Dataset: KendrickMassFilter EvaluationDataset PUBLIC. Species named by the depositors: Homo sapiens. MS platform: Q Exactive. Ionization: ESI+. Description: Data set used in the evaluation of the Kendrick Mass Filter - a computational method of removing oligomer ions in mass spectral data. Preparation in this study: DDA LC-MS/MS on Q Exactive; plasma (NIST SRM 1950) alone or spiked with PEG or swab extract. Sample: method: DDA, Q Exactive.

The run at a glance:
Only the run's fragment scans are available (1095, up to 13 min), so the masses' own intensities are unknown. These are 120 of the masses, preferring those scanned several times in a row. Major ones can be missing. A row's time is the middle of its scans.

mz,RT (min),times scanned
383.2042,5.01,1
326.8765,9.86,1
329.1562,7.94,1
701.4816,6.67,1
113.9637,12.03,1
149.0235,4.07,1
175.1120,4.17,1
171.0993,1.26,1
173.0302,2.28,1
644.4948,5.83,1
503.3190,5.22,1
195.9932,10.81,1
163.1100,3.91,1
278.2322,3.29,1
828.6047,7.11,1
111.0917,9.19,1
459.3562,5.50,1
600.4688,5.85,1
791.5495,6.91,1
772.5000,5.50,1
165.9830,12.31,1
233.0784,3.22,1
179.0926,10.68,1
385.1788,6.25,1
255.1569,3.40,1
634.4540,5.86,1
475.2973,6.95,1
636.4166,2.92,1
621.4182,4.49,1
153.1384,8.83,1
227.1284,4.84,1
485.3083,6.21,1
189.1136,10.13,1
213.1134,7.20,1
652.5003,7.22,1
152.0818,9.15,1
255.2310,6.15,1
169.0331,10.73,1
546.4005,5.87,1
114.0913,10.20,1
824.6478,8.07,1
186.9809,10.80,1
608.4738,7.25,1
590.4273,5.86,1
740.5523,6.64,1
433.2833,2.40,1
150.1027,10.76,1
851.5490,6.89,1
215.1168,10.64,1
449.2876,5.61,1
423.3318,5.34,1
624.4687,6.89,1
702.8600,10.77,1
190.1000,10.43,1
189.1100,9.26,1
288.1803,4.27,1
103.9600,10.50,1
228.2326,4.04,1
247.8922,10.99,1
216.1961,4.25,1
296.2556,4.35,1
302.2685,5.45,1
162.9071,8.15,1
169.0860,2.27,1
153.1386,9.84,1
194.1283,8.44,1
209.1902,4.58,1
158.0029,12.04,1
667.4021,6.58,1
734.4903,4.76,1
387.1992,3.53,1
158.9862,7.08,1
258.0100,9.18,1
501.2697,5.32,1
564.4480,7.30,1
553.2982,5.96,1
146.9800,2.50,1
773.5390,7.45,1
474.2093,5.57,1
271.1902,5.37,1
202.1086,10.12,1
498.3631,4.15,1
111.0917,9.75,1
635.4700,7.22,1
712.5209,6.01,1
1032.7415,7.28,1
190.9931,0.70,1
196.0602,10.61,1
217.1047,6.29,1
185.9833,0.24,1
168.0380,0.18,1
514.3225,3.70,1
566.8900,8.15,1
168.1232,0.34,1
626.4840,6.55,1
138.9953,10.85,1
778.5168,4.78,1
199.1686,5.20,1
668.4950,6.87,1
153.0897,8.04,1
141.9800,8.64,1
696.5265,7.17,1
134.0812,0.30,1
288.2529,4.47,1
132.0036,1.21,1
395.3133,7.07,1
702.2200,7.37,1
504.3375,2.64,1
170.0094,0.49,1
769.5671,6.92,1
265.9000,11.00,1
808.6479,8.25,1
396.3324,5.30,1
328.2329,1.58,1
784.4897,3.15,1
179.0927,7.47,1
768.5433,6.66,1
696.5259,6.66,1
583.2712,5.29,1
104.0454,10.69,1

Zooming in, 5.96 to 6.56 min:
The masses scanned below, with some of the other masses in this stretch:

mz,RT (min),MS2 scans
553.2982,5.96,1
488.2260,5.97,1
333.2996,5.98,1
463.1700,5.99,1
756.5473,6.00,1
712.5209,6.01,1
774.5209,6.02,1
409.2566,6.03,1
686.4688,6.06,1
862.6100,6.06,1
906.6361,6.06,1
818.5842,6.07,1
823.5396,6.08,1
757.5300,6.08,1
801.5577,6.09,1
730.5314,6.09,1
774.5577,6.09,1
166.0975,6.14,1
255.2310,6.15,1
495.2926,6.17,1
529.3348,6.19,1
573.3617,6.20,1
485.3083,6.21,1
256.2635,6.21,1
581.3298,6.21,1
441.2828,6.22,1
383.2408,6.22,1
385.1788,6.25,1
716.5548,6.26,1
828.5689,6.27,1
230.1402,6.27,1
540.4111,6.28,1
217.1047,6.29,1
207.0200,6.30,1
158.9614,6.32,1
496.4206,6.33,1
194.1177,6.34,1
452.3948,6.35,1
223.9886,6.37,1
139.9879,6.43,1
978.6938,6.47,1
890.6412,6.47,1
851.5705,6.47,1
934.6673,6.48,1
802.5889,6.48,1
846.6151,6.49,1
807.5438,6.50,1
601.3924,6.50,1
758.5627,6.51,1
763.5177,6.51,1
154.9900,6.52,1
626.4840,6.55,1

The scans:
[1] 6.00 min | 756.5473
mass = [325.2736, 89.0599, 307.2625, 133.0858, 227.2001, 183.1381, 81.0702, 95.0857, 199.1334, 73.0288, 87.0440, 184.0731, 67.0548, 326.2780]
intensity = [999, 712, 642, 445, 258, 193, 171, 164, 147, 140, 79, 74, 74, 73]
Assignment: Fragments with one fitting formula: 133.0858 C6H13O3+, 95.0857 C7H11+, 89.0599 C4H9O2+, 81.0702 C6H9+, 73.0288 C3H5O2+. Commonly read as 133.0858 (polyethylene glycol unit), 89.0599 (polyethylene glycol unit), though other structures fit.

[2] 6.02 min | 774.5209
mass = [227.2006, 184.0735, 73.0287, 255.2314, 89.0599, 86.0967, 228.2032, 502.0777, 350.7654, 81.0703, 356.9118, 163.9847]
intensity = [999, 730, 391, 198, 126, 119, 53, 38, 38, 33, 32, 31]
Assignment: Fragments with one fitting formula: 89.0599 C4H9O2+, 86.0967 C5H12N+, 73.0287 C3H5O2+.

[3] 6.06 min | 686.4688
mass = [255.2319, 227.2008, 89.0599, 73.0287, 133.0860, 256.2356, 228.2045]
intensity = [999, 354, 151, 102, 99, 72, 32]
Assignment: Ranked ion formulas (unconfirmed): C33H68NO13+, score 0.65. If right, neutral C33H64O13, [M+NH4]+. Fragments with one fitting formula: 133.0860 C6H13O3+, 89.0599 C4H9O2+, 73.0287 C3H5O2+. Commonly read as 89.0599 (polyethylene glycol unit), though other structures fit.

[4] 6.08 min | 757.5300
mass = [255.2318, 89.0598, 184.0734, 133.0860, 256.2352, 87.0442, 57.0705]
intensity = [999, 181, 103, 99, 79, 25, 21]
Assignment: Likely CCCCCCCCCCCCCC(=O)OCCOCCOCCOCCOCCOCCOCCOCCOCCOCCOCCOCCO or a close isomer (C38H76O14, [M+H]+).

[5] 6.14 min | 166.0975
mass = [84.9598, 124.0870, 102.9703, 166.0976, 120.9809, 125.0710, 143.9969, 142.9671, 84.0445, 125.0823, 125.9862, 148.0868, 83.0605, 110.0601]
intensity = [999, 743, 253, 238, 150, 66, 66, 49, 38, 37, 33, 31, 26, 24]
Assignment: Ion formula probably C8H12N3O+. The call may need more than this one scan. Much of the strong signal is not assigned to this ion.

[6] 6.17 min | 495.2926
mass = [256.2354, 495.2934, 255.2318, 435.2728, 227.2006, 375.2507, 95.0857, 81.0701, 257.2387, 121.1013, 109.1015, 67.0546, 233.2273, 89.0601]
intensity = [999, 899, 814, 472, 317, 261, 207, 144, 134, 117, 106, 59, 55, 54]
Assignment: Precursor loses C2H4O2 to 435.2728. Fragments with one fitting formula: 121.1013 C9H13+, 109.1015 C8H13+, 95.0857 C7H11+, 81.0701 C6H9+, 67.0546 C5H7+.

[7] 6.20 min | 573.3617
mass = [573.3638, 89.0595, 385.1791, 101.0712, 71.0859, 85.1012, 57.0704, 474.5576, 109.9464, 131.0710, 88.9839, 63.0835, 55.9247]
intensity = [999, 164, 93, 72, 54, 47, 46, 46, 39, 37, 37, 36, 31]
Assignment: Fragments with one fitting formula: 101.0712 C4H9N2O+, 89.0595 C4H9O2+, 85.1012 C6H13+, 71.0859 C5H11+, 57.0704 C4H9+. Commonly read as 89.0595 (polyethylene glycol unit), though other structures fit.

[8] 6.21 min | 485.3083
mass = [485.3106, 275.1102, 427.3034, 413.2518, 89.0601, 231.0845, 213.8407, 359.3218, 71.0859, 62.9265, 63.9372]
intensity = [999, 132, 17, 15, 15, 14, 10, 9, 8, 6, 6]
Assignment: Likely formula C24H46O8 ([M+Na]+, ion C24H46NaO8+). Class: Carboxylic acids and derivatives.
Possible structures for C24H46O8 [M+Na]+ (probability): CCCCCCCCCCCCCC(=O)OCCOCCOCCOCCOCC(=O)O (in silico) (0.21); none of these (0.79)

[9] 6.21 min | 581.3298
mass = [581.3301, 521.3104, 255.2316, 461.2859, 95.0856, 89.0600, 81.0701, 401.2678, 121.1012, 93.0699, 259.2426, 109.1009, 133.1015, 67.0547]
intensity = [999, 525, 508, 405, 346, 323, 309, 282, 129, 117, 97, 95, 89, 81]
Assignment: Ion formula probably C29H50NaO10+.

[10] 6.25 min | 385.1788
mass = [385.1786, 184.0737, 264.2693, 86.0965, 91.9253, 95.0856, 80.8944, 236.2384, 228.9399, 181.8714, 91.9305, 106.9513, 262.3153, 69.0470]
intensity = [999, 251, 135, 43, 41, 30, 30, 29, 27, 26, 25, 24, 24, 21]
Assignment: Fragments with one fitting formula: 95.0856 C7H11+, 86.0965 C5H12N+.

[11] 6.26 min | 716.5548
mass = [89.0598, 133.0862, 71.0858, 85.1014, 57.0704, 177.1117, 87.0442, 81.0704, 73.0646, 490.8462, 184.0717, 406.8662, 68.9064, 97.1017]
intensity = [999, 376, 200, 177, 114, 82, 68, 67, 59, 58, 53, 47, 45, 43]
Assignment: Assigned ions: 177.1117 C8H17O4+, 133.0862 C6H13O3+, 89.0598 C4H9O2+, 85.1014 C6H13+, 71.0858 C5H11+, 57.0704 C4H9+. [M+NH4]+ of C36H74O12; a weak lead is CCCCCCCCCCCCCCOCCOCCOCCOCCOCCOCCOCCOCCOCCOCCOCCO or something close to it. Class: Organooxygen compounds.

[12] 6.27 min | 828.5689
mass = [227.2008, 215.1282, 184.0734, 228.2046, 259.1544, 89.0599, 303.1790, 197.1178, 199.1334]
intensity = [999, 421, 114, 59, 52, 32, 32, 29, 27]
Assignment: Assigned product ions: 259.1544 C13H23O5+, 227.2008 C14H27O2+, 215.1282 C11H19O4+. Likely formula C41H78O15 ([M+NH4]+, ion C41H82NO15+).
Possible structures for C41H78O15 [M+NH4]+ (probability): CCCCCCCCCCCC(=O)OCCOCCOCCOCCOCCOCCOCCOCCOCCOCCOC(=O)CCCCCCCC(=O)O (in silico) (0.15); none of these (0.85)

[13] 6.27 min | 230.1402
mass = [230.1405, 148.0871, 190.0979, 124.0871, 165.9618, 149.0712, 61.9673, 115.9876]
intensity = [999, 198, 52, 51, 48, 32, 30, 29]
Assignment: Likely formula C12H15N5 ([M+H]+, ion C12H16N5+). This scan alone may not settle the call.

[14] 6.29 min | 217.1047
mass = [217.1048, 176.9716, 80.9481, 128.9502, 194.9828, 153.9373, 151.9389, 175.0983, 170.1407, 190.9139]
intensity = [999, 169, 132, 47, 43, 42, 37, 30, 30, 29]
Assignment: Reads as inorganic or metal-containing ion.

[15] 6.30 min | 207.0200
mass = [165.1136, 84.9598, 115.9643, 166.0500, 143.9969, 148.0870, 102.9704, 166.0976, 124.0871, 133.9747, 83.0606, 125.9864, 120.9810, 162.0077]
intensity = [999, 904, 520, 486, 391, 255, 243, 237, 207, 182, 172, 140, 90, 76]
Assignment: Likely calcium adduct ion: CaC8H9NO3+.

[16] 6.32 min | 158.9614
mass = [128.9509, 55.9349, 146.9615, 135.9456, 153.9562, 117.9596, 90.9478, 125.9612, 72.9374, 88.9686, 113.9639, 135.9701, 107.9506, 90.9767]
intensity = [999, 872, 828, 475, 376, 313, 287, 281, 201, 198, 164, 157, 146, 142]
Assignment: Reads as salt cluster ion.

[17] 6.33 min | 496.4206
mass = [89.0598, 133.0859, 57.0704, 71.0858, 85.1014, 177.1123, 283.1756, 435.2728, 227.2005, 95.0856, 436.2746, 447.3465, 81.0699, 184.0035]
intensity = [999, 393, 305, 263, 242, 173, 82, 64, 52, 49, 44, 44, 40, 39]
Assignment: Fragment formulas: 85.1014 C6H13+, 71.0858 C5H11+, 57.0704 C4H9+. [M+NH4]+ of C26H54O7; a weak lead is 3,6,9,12,15,18-Hexaoxadotriacontan-1-ol, CCCCCCCCCCCCCCOCCOCCOCCOCCOCCOCCO or something close to it. Class: Organooxygen compounds.

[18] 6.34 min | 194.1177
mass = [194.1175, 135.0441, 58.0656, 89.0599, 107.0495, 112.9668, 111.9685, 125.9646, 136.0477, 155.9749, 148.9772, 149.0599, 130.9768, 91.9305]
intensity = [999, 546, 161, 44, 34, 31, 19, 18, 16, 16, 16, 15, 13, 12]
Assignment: Fragments: 135.0441 C8H7O2+, 58.0656 C3H8N+. Likely formula C11H16NO2 ([M]+, ion C11H16NO2+).
Possible structures for C11H16NO2 [M]+ (probability): (4-carboxyphenyl)methyl-trimethylazanium, C[N+](C)(C)Cc1ccc(C(=O)O)cc1 (0.52); (3-carboxyphenyl)methyl-trimethylazanium, C[N+](C)(C)Cc1cccc(C(=O)O)c1 (0.06); none of these (0.42)

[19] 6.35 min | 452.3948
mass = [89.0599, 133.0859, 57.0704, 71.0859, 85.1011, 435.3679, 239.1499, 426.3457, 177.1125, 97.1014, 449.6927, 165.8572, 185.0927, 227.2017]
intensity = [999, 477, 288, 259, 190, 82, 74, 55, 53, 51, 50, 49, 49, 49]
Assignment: [M+NH4]+ of C24H50O6; a weak lead is CCCCCCCCCCCCCCOCCOCCOCCOCCOCCO or something close to it. Class: Organooxygen compounds.

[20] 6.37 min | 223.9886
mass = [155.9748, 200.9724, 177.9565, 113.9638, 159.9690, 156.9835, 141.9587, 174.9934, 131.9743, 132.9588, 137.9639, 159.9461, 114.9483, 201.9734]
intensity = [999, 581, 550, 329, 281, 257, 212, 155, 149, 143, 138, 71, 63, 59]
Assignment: Reads as inorganic or metal-containing ion.

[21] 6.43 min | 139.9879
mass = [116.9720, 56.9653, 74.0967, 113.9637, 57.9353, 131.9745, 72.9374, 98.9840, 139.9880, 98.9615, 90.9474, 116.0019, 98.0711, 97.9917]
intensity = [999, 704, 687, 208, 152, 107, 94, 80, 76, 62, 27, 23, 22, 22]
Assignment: Reads as inorganic or metal-containing ion.

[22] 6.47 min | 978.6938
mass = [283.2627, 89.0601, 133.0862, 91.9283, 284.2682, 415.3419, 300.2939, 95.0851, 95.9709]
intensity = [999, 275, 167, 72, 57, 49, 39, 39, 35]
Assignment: Peaks explained: 415.3419 C24H47O5+, 283.2627 C18H35O2+, 133.0862 C6H13O3+, 89.0601 C4H9O2+. Likely formula C48H96O18 ([M+NH4]+, ion C48H100NO18+).
Possible structures for C48H96O18 [M+NH4]+ (probability): CCCCCCCCCCCCCCCC(=O)OCCOCCOCCOCCOCCOCCOCCOCCOCCOCCOCCOCCOCCOCCOCCOCCO (in silico) (0.22); none of these (0.78)

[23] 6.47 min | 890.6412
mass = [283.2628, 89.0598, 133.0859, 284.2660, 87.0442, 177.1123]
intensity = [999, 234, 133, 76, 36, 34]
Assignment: Assigned ions: 283.2628 C18H35O2+, 133.0859 C6H13O3+, 89.0598 C4H9O2+. Likely CCCCCCCCCCCCCCCC(=O)OCCOCCOCCOCCOCCOCCOCCOCCOCCOCCOCCOCCOCCOCCO or a close isomer (C44H88O16, [M+NH4]+).

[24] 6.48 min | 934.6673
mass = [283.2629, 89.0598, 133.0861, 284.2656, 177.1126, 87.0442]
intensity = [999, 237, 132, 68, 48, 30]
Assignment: Assigned ions: 283.2629 C18H35O2+, 177.1126 C8H17O4+, 133.0861 C6H13O3+, 89.0598 C4H9O2+. Likely CCCCCCCCCCCCCCCC(=O)OCCOCCOCCOCCOCCOCCOCCOCCOCCOCCOCCOCCOCCOCCOCCO or a close isomer (C46H92O17, [M+NH4]+). Class: Fatty Acyls.

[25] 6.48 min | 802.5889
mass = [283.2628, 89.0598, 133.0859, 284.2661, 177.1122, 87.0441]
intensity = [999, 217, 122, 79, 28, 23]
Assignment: Peaks explained: 283.2628 C18H35O2+, 133.0859 C6H13O3+, 89.0598 C4H9O2+. Likely CCCCCCCCCCCCCCCC(=O)OCCOCCOCCOCCOCCOCCOCCOCCOCCOCCOCCOCCO or a close isomer (C40H80O14, [M+NH4]+). Class: Fatty Acyls.

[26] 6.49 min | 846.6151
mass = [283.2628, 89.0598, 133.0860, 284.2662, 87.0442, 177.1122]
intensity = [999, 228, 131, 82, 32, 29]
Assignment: Fragment formulas: 283.2628 C18H35O2+, 133.0860 C6H13O3+, 89.0598 C4H9O2+. Likely CCCCCCCCCCCCCCCC(=O)OCCOCCOCCOCCOCCOCCOCCOCCOCCOCCOCCOCCOCCO or a close isomer (C42H84O15, [M+NH4]+). Class: Fatty Acyls.

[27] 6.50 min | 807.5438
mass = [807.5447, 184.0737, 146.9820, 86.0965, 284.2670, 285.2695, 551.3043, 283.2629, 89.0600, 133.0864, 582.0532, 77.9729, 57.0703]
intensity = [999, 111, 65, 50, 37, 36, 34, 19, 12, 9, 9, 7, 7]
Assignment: Appears at about the same time as scan 25, and the two masses fit one molecule, C40H80O14, as [M+NH4]+ there and [M+Na]+ here. Going by this scan only: Fragments with one fitting formula: 133.0864 C6H13O3+, 89.0600 C4H9O2+, 86.0965 C5H12N+, 57.0703 C4H9+.

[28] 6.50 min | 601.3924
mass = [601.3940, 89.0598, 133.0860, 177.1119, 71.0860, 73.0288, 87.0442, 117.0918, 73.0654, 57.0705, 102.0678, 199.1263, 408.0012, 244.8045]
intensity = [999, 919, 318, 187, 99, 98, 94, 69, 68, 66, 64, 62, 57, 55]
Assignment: Peaks explained: 177.1119 C8H17O4+, 133.0860 C6H13O3+, 89.0598 C4H9O2+, 71.0860 C5H11+. Ion formula probably C30H58NaO10+.
Possible structures for C30H58O10 [M+Na]+ (probability): CCCCCCCCC=CCCCCCCCC(=O)OCC(O)COCC(O)COCC(O)COCC(O)CO (0.10); none of these (0.90)

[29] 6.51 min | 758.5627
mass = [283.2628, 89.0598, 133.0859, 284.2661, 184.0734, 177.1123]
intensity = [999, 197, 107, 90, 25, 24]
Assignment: Assigned product ions: 283.2628 C18H35O2+, 133.0859 C6H13O3+, 89.0598 C4H9O2+. [M+NH4]+ of C38H76O13; a weak lead is CCCCCCCCCCCCCCCC(=O)OCCOCCOCCOCCOCCOCCOCCOCCOCCOCCOCCO or something close to it.

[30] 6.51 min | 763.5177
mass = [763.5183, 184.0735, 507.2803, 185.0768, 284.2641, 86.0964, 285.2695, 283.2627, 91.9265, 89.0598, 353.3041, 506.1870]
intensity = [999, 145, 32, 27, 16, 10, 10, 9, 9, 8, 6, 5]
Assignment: Elutes with scan 29, and the two masses fit one molecule, C38H76O13, as [M+NH4]+ there and [M+Na]+ here. From this scan alone: Fragments with one fitting formula: 89.0598 C4H9O2+, 86.0964 C5H12N+.

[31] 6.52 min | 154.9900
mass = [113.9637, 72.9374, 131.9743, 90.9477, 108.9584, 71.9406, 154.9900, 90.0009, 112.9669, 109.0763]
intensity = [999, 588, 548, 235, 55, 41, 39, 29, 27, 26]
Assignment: Reads as inorganic or metal-containing ion.

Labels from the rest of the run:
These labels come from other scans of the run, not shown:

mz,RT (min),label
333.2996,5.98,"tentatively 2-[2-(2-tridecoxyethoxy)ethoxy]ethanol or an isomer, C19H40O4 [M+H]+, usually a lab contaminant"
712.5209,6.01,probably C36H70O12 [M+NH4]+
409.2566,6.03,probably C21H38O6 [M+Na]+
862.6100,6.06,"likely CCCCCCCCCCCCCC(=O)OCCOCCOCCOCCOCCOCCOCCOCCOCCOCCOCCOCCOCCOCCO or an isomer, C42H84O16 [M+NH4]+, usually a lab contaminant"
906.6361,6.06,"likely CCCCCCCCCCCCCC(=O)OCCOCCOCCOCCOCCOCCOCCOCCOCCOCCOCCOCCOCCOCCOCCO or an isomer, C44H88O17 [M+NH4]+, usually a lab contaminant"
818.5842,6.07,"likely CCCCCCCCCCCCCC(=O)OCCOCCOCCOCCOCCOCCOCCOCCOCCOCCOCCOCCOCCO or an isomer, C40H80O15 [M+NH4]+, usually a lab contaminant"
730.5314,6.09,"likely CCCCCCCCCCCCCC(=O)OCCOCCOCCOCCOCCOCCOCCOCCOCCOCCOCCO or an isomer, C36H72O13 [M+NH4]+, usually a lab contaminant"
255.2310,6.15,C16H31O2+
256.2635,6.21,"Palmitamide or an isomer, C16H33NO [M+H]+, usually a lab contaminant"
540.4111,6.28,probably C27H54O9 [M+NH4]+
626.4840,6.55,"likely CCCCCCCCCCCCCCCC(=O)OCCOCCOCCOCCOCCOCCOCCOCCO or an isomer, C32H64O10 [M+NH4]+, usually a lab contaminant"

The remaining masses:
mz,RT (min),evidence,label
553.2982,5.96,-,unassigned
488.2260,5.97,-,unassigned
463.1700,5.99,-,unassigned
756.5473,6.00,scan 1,unassigned
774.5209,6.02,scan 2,unassigned
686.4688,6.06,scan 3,unassigned
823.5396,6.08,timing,"probably [M+Na]+ of the molecule that gives 818.5842 (C40H80O15), usually a lab contaminant"
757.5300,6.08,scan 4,"likely CCCCCCCCCCCCCC(=O)OCCOCCOCCOCCOCCOCCOCCOCCOCCOCCOCCOCCO or an isomer, C38H76O14 [M+H]+, usually a lab contaminant"
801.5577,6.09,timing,"probably [M+H]+ of the molecule that gives 818.5842 (C40H80O15), usually a lab contaminant"
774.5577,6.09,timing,"probably [M+NH4]+ of the molecule that gives 757.5300 (C38H76O14), usually a lab contaminant"
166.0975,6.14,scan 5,tentatively C8H12N3O+ (the spectrum may be mixed)
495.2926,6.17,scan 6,unassigned
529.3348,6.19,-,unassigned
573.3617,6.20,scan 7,unassigned
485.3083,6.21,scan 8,probably C24H46O8 [M+Na]+
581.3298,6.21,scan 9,tentatively C29H50NaO10+
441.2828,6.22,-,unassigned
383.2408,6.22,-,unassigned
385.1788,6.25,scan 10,unassigned
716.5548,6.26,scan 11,"tentatively CCCCCCCCCCCCCCOCCOCCOCCOCCOCCOCCOCCOCCOCCOCCOCCO or an isomer, C36H74O12 [M+NH4]+, usually a lab contaminant"
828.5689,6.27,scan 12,probably C41H78O15 [M+NH4]+
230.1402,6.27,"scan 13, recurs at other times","probably C12H15N5 [M+H]+ (perhaps background, or a peak's tail)"
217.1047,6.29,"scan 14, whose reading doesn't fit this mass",unassigned
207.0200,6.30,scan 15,probably a calcium adduct ion
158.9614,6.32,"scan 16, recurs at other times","probably a salt cluster ion (perhaps background, or a peak's tail)"
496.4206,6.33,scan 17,"tentatively 3,6,9,12,15,18-Hexaoxadotriacontan-1-ol or an isomer, C26H54O7 [M+NH4]+, usually a lab contaminant"
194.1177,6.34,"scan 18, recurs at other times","probably C11H16NO2 [M]+ (perhaps background, or a peak's tail)"
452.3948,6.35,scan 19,"tentatively CCCCCCCCCCCCCCOCCOCCOCCOCCOCCO or an isomer, C24H50O6 [M+NH4]+, usually a lab contaminant"
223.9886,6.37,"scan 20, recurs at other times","probably an inorganic or metal-containing ion (perhaps background, or a peak's tail)"
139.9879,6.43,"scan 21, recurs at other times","probably an inorganic or metal-containing ion (perhaps background, or a peak's tail)"
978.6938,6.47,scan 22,probably C48H96O18 [M+NH4]+
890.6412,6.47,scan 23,"likely CCCCCCCCCCCCCCCC(=O)OCCOCCOCCOCCOCCOCCOCCOCCOCCOCCOCCOCCOCCOCCO or an isomer, C44H88O16 [M+NH4]+, usually a lab contaminant"
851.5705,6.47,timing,"probably [M+Na]+ of the molecule that gives 846.6151 (C42H84O15), usually a lab contaminant"
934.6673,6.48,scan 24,"likely CCCCCCCCCCCCCCCC(=O)OCCOCCOCCOCCOCCOCCOCCOCCOCCOCCOCCOCCOCCOCCOCCO or an isomer, C46H92O17 [M+NH4]+, usually a lab contaminant"
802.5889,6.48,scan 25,"likely CCCCCCCCCCCCCCCC(=O)OCCOCCOCCOCCOCCOCCOCCOCCOCCOCCOCCOCCO or an isomer, C40H80O14 [M+NH4]+, usually a lab contaminant"
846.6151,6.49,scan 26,"likely CCCCCCCCCCCCCCCC(=O)OCCOCCOCCOCCOCCOCCOCCOCCOCCOCCOCCOCCOCCO or an isomer, C42H84O15 [M+NH4]+, usually a lab contaminant"
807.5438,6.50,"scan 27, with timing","probably [M+Na]+ of the molecule that gives 802.5889 (C40H80O14), usually a lab contaminant"
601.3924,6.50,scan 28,tentatively C30H58NaO10+
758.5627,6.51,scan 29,"tentatively CCCCCCCCCCCCCCCC(=O)OCCOCCOCCOCCOCCOCCOCCOCCOCCOCCOCCO or an isomer, C38H76O13 [M+NH4]+, usually a lab contaminant"
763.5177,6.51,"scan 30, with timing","probably [M+Na]+ of the molecule that gives 758.5627 (C38H76O13), usually a lab contaminant"
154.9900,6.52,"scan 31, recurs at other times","probably an inorganic or metal-containing ion (perhaps background, or a peak's tail)"

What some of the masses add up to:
- At 6.07 min, 3 masses probably come from one molecule, likely CCCCCCCCCCCCCC(=O)OCCOCCOCCOCCOCCOCCOCCOCCOCCOCCOCCOCCOCCO or an isomer (C40H80O15), usually a lab contaminant: 818.5842 [M+NH4]+, 801.5577 [M+H]+ and 823.5396 [M+Na]+.
- At 6.08 min, 2 masses probably come from one molecule, likely CCCCCCCCCCCCCC(=O)OCCOCCOCCOCCOCCOCCOCCOCCOCCOCCOCCOCCO or an isomer (C38H76O14), usually a lab contaminant: 757.5300 [M+H]+ and 774.5577 [M+NH4]+.
- At 6.48 min, 2 masses probably come from one molecule, likely CCCCCCCCCCCCCCCC(=O)OCCOCCOCCOCCOCCOCCOCCOCCOCCOCCOCCOCCO or an isomer (C40H80O14), usually a lab contaminant: 802.5889 [M+NH4]+ and 807.5438 [M+Na]+.
- At 6.49 min, 2 masses probably come from one molecule, likely CCCCCCCCCCCCCCCC(=O)OCCOCCOCCOCCOCCOCCOCCOCCOCCOCCOCCOCCOCCO or an isomer (C42H84O15), usually a lab contaminant: 846.6151 [M+NH4]+ and 851.5705 [M+Na]+.
- At 6.51 min, 2 masses probably come from one molecule, tentatively CCCCCCCCCCCCCCCC(=O)OCCOCCOCCOCCOCCOCCOCCOCCOCCOCCOCCO or an isomer (C38H76O13), usually a lab contaminant: 758.5627 [M+NH4]+ and 763.5177 [M+Na]+.